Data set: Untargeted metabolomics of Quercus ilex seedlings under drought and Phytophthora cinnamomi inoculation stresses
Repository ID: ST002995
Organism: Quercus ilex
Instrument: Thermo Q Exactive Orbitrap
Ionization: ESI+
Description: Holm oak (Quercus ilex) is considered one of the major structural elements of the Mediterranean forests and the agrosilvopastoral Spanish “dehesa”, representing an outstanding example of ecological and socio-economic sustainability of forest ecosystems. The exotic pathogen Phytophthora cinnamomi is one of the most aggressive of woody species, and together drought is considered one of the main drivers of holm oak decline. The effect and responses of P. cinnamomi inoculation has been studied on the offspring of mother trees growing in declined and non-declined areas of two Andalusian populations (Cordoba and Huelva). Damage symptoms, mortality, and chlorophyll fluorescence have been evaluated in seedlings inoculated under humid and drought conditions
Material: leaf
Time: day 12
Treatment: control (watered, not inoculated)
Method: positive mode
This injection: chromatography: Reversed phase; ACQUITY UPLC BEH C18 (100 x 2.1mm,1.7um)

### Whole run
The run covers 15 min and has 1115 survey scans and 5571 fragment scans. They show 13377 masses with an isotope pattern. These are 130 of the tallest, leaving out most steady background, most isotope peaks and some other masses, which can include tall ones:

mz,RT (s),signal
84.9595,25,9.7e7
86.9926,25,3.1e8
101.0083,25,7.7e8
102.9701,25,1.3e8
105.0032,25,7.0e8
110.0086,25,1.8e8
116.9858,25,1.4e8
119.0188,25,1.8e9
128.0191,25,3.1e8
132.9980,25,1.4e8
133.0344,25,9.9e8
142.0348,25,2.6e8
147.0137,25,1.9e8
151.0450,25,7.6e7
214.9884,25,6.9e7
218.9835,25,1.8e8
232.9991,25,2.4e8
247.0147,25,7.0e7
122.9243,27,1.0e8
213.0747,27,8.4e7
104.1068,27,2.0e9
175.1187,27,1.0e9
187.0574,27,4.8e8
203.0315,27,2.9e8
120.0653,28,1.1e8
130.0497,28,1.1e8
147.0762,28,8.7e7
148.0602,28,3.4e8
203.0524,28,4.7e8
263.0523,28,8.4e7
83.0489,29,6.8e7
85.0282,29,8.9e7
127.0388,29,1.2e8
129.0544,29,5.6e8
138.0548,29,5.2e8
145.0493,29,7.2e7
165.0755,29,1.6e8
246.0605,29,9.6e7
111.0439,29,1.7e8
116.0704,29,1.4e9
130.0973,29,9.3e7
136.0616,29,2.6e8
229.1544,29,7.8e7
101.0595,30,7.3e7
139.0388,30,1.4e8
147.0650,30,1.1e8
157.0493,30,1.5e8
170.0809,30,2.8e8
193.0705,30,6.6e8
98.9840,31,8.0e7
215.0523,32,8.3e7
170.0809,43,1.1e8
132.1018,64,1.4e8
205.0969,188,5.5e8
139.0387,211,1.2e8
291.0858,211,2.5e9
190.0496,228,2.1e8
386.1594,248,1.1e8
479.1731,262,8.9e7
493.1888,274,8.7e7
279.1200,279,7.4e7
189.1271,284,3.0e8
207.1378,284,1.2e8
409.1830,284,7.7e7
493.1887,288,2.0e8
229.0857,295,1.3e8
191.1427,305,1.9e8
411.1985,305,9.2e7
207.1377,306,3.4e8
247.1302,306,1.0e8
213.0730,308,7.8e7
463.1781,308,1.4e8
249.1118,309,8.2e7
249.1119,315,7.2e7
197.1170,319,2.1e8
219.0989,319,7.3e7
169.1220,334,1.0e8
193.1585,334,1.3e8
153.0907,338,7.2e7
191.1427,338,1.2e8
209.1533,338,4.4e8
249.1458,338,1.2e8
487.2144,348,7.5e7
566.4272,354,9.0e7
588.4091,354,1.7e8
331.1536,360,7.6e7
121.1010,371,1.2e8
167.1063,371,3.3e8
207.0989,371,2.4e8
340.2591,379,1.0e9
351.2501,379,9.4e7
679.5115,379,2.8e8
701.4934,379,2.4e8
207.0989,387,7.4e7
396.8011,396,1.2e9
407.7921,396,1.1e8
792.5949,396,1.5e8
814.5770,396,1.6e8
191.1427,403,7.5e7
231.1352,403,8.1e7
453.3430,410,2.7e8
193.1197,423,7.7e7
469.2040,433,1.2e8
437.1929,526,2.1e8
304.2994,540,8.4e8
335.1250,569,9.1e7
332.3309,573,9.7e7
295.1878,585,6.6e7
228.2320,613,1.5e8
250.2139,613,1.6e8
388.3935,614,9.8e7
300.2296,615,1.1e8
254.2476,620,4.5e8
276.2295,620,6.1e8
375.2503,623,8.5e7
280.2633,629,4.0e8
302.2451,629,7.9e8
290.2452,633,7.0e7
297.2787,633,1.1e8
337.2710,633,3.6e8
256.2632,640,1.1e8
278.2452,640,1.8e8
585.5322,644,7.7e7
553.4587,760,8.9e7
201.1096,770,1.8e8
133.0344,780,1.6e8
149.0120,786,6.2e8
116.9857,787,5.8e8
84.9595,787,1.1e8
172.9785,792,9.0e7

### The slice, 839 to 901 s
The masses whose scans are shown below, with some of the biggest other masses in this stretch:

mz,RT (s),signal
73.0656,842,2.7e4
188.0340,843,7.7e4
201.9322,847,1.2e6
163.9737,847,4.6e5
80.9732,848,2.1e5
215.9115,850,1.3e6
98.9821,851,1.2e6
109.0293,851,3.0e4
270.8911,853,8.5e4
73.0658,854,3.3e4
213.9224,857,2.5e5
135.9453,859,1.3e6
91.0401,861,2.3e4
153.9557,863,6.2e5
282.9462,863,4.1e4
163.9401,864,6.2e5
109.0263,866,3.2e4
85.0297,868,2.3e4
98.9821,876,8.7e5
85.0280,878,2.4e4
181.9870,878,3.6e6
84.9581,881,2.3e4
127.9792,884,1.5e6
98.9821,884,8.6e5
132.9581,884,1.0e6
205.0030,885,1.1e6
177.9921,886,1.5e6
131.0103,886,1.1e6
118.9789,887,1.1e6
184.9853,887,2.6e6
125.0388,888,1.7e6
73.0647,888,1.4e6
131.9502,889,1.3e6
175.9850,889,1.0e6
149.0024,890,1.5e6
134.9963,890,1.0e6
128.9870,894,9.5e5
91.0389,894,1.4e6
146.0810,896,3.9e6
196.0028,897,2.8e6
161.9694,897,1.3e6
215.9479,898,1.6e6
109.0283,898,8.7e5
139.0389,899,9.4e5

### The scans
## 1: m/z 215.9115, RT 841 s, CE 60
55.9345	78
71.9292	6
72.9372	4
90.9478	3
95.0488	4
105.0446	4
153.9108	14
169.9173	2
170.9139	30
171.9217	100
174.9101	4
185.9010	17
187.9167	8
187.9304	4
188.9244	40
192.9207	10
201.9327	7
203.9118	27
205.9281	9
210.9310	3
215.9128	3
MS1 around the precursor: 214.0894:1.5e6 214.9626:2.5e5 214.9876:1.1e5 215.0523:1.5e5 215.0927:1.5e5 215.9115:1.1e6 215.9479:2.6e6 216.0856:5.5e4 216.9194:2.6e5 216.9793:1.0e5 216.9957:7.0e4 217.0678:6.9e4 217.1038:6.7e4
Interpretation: Likely inorganic or metal-containing ion. Confidence 0.80. The spectrum may be mixed.

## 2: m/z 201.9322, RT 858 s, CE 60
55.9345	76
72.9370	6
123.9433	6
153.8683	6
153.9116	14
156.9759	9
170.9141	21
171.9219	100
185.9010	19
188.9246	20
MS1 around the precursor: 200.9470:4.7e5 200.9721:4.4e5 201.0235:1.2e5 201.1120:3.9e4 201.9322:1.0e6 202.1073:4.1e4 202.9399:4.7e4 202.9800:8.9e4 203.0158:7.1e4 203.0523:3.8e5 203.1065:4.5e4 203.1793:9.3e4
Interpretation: Likely inorganic or metal-containing ion. Confidence 0.80.

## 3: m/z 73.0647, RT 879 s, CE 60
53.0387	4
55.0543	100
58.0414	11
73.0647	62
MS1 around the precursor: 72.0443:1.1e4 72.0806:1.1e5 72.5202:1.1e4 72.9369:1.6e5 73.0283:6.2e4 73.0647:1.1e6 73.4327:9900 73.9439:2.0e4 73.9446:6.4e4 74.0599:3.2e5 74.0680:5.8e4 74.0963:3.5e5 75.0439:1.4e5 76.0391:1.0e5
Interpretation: Ion C4H9O+, likely [M+H]+ of C4H8O; structure open. Confidence 0.95. Likely class: Organooxygen compounds.
Structure candidates for C4H8O [M+H]+, most likely first: Butanone, CCC(C)=O (29%) | 2-methylpropanal, CC(C)C=O (11%) | something else (60%)
Peak assignments: 73.0647 = C4H9O+ (precursor) | 55.0543 = C4H7+ (H2O lost)

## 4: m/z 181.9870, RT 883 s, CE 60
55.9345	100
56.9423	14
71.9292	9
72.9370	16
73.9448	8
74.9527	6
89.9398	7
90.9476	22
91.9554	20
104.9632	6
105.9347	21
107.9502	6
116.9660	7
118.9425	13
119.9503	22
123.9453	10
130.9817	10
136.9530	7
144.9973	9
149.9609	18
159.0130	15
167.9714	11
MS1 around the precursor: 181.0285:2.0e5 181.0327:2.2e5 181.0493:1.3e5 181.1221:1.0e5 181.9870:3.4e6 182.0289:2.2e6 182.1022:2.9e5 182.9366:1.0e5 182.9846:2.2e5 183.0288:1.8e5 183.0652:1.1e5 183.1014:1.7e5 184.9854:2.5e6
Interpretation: Likely inorganic or metal-containing ion. Confidence 0.80.

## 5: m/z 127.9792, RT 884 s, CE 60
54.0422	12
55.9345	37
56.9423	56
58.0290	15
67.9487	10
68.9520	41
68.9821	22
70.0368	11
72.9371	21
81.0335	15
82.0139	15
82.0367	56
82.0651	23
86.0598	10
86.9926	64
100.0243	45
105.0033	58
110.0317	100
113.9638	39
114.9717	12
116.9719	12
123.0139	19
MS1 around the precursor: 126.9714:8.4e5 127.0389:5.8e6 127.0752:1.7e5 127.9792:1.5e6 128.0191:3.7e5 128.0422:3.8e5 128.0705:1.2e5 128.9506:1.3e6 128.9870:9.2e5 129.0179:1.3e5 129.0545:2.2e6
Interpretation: No annotation.

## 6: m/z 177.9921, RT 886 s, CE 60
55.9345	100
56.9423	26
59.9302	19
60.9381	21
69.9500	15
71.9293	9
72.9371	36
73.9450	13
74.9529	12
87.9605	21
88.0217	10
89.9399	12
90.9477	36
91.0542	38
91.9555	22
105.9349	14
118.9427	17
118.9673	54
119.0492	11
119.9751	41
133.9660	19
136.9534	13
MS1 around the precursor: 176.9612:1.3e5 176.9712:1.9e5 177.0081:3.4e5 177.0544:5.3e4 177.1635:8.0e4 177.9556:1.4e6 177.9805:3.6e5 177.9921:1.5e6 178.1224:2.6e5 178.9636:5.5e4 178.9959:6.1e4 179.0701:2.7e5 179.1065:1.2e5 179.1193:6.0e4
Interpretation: Likely inorganic or metal-containing ion. Confidence 0.80. The spectrum may be mixed.

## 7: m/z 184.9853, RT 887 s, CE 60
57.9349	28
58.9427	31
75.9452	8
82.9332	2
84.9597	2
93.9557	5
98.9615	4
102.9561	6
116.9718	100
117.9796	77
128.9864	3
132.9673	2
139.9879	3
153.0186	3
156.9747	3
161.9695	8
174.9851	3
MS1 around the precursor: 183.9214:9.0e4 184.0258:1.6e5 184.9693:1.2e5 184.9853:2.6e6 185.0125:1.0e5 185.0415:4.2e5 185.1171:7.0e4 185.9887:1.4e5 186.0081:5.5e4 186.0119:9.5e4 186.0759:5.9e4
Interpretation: Likely inorganic or metal-containing ion. Confidence 0.80.

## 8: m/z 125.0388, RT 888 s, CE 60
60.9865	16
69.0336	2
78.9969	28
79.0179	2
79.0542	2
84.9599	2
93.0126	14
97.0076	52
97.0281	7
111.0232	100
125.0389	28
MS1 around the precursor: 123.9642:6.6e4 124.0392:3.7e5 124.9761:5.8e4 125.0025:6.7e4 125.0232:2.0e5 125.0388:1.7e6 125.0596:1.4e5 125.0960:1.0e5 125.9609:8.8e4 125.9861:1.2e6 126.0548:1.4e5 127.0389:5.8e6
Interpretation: Reads as aluminium adduct ion (AlC2H10O4+). Confidence 0.86.

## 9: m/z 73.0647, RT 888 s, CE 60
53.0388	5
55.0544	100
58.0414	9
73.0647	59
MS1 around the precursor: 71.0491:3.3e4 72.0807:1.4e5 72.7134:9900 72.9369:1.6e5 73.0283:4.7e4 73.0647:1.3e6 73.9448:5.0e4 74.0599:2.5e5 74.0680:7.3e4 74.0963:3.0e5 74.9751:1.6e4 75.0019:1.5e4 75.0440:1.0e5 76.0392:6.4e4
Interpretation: Ion C4H9O+, likely [M+H]+ of C4H8O; structure open. Confidence 0.95. Likely class: Organooxygen compounds.
Structure candidates for C4H8O [M+H]+, most likely first: Butanone, CCC(C)=O (29%) | 2-methylpropanal, CC(C)C=O (11%) | something else (60%)
Peak assignments: 73.0647 = C4H9O+ (precursor) | 55.0544 = C4H7+ (H2O lost)

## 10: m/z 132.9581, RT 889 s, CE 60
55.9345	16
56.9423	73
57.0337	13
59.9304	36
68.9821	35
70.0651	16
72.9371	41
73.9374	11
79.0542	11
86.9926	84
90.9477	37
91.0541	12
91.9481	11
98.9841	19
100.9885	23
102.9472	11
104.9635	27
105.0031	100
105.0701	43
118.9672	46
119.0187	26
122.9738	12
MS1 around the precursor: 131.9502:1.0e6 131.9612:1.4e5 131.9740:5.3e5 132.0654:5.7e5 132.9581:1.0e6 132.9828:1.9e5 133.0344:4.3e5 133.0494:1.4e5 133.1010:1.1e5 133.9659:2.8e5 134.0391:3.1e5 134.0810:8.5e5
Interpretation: Reads as iron adduct ion (FeC2H5O3+). This scan alone may not settle the call. Confidence 0.95. The spectrum may be mixed.

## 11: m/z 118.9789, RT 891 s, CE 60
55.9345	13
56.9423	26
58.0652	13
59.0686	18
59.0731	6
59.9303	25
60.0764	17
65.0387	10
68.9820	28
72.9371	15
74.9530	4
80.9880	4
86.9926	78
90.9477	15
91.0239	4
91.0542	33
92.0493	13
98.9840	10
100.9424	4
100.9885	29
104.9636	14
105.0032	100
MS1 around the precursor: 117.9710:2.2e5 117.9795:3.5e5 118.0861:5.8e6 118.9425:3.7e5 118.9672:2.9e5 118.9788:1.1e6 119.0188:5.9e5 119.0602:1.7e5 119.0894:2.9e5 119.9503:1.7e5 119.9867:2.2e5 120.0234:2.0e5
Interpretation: Unknown. The spectrum may be mixed.

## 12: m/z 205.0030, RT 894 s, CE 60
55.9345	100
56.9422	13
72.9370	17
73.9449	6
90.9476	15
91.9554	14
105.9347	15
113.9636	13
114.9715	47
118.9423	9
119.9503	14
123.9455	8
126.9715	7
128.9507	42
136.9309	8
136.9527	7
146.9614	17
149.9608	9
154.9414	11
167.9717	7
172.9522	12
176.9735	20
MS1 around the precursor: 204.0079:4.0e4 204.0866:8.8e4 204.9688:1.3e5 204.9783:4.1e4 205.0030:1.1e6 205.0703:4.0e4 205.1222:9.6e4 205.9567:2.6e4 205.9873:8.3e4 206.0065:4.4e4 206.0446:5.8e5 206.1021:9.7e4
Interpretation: Likely inorganic or metal-containing ion. Confidence 0.80.

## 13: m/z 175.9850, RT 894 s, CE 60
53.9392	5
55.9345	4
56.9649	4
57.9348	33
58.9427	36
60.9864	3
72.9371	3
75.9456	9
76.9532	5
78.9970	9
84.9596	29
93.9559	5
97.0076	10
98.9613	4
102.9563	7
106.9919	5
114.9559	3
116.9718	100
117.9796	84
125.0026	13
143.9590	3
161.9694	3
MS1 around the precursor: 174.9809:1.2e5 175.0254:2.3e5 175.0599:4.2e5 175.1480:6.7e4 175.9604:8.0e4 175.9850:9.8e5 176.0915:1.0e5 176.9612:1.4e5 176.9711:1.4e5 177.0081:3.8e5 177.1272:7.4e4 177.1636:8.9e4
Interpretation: Likely inorganic or metal-containing ion. Confidence 0.80.

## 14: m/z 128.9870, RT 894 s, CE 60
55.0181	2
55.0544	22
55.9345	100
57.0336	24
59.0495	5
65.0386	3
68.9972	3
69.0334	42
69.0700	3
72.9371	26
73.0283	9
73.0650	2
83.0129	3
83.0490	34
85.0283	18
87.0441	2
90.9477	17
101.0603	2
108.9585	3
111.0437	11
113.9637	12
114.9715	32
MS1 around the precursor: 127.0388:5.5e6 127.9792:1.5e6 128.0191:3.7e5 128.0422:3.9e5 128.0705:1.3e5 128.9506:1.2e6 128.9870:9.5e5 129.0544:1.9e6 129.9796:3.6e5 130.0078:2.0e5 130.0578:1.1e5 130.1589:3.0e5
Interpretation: Unassigned. The spectrum may be mixed.

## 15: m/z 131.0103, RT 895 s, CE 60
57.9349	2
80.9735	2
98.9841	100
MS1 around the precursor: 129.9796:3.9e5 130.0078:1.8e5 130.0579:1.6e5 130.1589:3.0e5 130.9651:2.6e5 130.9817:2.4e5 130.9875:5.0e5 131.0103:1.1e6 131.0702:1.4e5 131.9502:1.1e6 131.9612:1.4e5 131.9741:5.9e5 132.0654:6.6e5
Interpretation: Composition C6H4NaO2+; not identified further. Another ion of the same compound would help confirm this. Confidence 0.98.

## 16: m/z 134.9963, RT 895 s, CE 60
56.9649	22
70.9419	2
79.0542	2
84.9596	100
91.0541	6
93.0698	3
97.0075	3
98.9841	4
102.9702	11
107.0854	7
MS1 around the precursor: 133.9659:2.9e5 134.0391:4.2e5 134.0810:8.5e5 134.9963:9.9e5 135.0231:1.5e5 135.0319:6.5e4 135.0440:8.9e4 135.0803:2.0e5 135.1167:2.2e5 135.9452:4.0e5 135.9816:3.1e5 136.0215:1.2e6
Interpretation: Reads as calcium adduct ion (CaC2H7O4+). Confidence 0.78. The spectrum may be mixed.

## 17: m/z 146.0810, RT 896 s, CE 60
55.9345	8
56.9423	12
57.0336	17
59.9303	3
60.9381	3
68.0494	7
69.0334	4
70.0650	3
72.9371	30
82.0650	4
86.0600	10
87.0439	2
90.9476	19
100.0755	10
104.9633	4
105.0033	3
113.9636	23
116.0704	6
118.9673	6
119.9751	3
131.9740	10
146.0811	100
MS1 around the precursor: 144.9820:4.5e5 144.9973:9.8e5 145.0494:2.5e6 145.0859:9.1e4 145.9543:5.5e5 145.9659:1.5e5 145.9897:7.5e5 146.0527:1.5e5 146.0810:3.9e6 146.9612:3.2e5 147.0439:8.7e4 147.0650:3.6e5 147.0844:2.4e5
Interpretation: Tentative composition C6H12NO3+.

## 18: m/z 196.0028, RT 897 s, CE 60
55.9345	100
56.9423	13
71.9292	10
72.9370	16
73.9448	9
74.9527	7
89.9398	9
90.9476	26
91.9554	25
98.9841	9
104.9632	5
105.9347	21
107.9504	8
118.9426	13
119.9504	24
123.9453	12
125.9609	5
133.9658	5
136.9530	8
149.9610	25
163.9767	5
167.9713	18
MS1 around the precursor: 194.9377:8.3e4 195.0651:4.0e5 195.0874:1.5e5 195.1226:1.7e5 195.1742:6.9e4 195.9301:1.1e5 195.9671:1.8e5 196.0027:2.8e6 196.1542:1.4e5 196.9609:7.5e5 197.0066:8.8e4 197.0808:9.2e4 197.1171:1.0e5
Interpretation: Likely inorganic or metal-containing ion. Confidence 0.80.

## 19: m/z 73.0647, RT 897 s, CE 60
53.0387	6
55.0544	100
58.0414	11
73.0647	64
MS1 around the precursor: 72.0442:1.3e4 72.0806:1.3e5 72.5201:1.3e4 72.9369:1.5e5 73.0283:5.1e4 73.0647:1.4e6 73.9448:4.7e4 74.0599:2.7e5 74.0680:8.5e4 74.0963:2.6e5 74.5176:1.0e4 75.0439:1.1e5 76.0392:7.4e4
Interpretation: Ion C4H9O+, likely [M+H]+ of C4H8O; structure open. Confidence 0.95. Likely class: Organooxygen compounds.
Structure candidates for C4H8O [M+H]+, most likely first: Butanone, CCC(C)=O (29%) | 2-methylpropanal, CC(C)C=O (11%) | something else (60%)
Peak assignments: 73.0647 = C4H9O+ (precursor) | 55.0544 = C4H7+ (H2O lost)

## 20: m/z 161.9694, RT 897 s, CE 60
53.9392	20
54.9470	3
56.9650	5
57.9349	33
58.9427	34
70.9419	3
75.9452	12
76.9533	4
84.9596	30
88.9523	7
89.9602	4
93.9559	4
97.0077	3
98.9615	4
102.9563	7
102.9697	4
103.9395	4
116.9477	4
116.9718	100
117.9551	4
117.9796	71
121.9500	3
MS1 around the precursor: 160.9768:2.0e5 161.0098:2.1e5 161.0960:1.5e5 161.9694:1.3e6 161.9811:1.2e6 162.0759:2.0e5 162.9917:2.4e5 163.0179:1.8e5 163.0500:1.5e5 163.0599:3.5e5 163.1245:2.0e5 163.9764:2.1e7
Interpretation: Likely inorganic or metal-containing ion. Confidence 0.80. The spectrum may be mixed.

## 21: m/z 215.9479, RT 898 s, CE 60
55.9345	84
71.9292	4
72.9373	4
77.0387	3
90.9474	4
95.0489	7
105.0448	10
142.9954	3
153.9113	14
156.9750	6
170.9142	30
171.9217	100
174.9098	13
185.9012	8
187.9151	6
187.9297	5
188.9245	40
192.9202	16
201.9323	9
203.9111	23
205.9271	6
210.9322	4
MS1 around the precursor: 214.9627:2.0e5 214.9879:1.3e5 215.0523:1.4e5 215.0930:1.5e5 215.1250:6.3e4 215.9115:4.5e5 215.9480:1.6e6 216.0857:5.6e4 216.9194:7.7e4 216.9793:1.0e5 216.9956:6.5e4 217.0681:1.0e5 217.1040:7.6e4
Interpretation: Likely inorganic or metal-containing ion. Confidence 0.80.

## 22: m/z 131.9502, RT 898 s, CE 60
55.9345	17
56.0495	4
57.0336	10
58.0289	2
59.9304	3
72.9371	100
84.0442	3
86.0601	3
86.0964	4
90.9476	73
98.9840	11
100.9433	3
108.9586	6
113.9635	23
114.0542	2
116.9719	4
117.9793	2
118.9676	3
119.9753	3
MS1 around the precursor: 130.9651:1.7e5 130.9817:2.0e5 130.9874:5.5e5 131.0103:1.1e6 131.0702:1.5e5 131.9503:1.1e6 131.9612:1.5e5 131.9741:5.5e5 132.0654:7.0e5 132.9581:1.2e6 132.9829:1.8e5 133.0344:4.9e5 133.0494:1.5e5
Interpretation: Likely inorganic or metal-containing ion. Confidence 0.80. The spectrum may be mixed.

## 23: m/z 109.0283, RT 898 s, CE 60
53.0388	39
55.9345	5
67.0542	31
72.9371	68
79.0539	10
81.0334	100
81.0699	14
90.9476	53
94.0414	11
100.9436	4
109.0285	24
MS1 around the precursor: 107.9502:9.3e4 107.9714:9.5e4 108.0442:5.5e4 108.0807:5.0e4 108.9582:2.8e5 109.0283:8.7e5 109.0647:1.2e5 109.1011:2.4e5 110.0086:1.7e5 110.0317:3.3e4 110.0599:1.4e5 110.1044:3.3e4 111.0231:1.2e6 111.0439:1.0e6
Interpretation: Composition C6H5O2+; not identified further.

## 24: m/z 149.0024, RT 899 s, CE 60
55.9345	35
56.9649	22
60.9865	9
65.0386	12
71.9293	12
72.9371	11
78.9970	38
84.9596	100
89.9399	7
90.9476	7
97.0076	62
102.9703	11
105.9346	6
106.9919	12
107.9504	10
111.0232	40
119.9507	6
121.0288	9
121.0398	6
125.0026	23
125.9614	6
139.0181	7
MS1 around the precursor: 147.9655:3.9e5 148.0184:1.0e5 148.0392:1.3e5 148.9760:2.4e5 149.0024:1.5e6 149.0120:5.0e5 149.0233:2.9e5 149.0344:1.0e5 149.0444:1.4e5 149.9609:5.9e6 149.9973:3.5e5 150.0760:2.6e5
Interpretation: No confident match or formula. The spectrum may be mixed.

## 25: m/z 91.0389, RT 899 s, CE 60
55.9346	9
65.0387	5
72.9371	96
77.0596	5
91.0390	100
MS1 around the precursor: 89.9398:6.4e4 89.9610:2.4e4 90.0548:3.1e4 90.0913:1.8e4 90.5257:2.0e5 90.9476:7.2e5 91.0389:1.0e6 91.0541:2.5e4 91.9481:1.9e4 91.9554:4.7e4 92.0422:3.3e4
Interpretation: Ion C3H7O3+, likely [M+H]+ of C3H6O3; structure open.

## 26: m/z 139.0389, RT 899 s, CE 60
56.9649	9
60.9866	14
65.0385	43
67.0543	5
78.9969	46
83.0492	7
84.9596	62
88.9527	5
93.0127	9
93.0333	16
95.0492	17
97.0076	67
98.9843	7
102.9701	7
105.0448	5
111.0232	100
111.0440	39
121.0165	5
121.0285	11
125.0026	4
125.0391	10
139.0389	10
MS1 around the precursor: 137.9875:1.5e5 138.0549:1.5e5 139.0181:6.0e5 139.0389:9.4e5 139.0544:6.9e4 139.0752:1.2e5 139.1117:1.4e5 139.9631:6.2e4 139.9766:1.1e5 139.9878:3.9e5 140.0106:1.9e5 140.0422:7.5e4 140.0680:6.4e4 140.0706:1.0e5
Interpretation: Tentative composition C7H7O3+. Some main peaks are unassigned, so the spectrum may be mixed. The spectrum may be mixed.

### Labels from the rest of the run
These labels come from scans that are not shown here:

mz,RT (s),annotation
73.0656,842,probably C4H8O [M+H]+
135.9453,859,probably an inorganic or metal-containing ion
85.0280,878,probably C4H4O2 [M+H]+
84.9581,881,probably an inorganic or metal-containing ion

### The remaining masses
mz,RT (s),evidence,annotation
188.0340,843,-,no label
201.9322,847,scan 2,probably an inorganic or metal-containing ion
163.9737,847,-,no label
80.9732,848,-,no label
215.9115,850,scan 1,probably an inorganic or metal-containing ion
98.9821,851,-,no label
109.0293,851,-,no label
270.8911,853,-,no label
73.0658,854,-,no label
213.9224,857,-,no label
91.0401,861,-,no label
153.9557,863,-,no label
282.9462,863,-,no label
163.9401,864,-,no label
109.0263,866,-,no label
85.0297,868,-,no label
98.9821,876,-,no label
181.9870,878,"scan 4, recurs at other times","probably an inorganic or metal-containing ion (perhaps background, or a peak's tail)"
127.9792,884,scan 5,no label
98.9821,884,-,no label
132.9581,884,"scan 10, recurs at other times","probably an iron adduct ion (perhaps background, or a peak's tail)"
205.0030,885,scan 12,probably an inorganic or metal-containing ion
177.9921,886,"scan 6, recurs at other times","probably an inorganic or metal-containing ion (perhaps background, or a peak's tail)"
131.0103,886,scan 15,probably C6H4NaO2+
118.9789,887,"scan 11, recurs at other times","no label (perhaps background, or a peak's tail)"
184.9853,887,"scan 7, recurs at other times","probably an inorganic or metal-containing ion (perhaps background, or a peak's tail)"
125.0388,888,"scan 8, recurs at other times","probably an aluminium adduct ion (perhaps background, or a peak's tail)"
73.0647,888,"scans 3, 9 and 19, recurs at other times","probably C4H8O [M+H]+ (perhaps background, or a peak's tail)"
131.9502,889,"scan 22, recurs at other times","probably an inorganic or metal-containing ion (perhaps background, or a peak's tail)"
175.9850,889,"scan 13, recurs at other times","probably an inorganic or metal-containing ion (perhaps background, or a peak's tail)"
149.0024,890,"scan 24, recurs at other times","no label (perhaps background, or a peak's tail)"
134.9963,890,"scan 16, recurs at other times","probably a calcium adduct ion (perhaps background, or a peak's tail)"
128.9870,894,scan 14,no label
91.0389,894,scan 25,probably C3H6O3 [M+H]+
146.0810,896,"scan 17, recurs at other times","tentatively C6H12NO3+ (perhaps background, or a peak's tail)"
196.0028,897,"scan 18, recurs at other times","probably an inorganic or metal-containing ion (perhaps background, or a peak's tail)"
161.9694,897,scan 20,probably an inorganic or metal-containing ion
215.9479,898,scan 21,probably an inorganic or metal-containing ion
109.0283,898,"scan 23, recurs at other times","probably C6H5O2+ (perhaps background, or a peak's tail)"
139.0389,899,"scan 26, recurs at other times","tentatively C7H7O3+ (the spectrum may be mixed) (perhaps background, or a peak's tail)"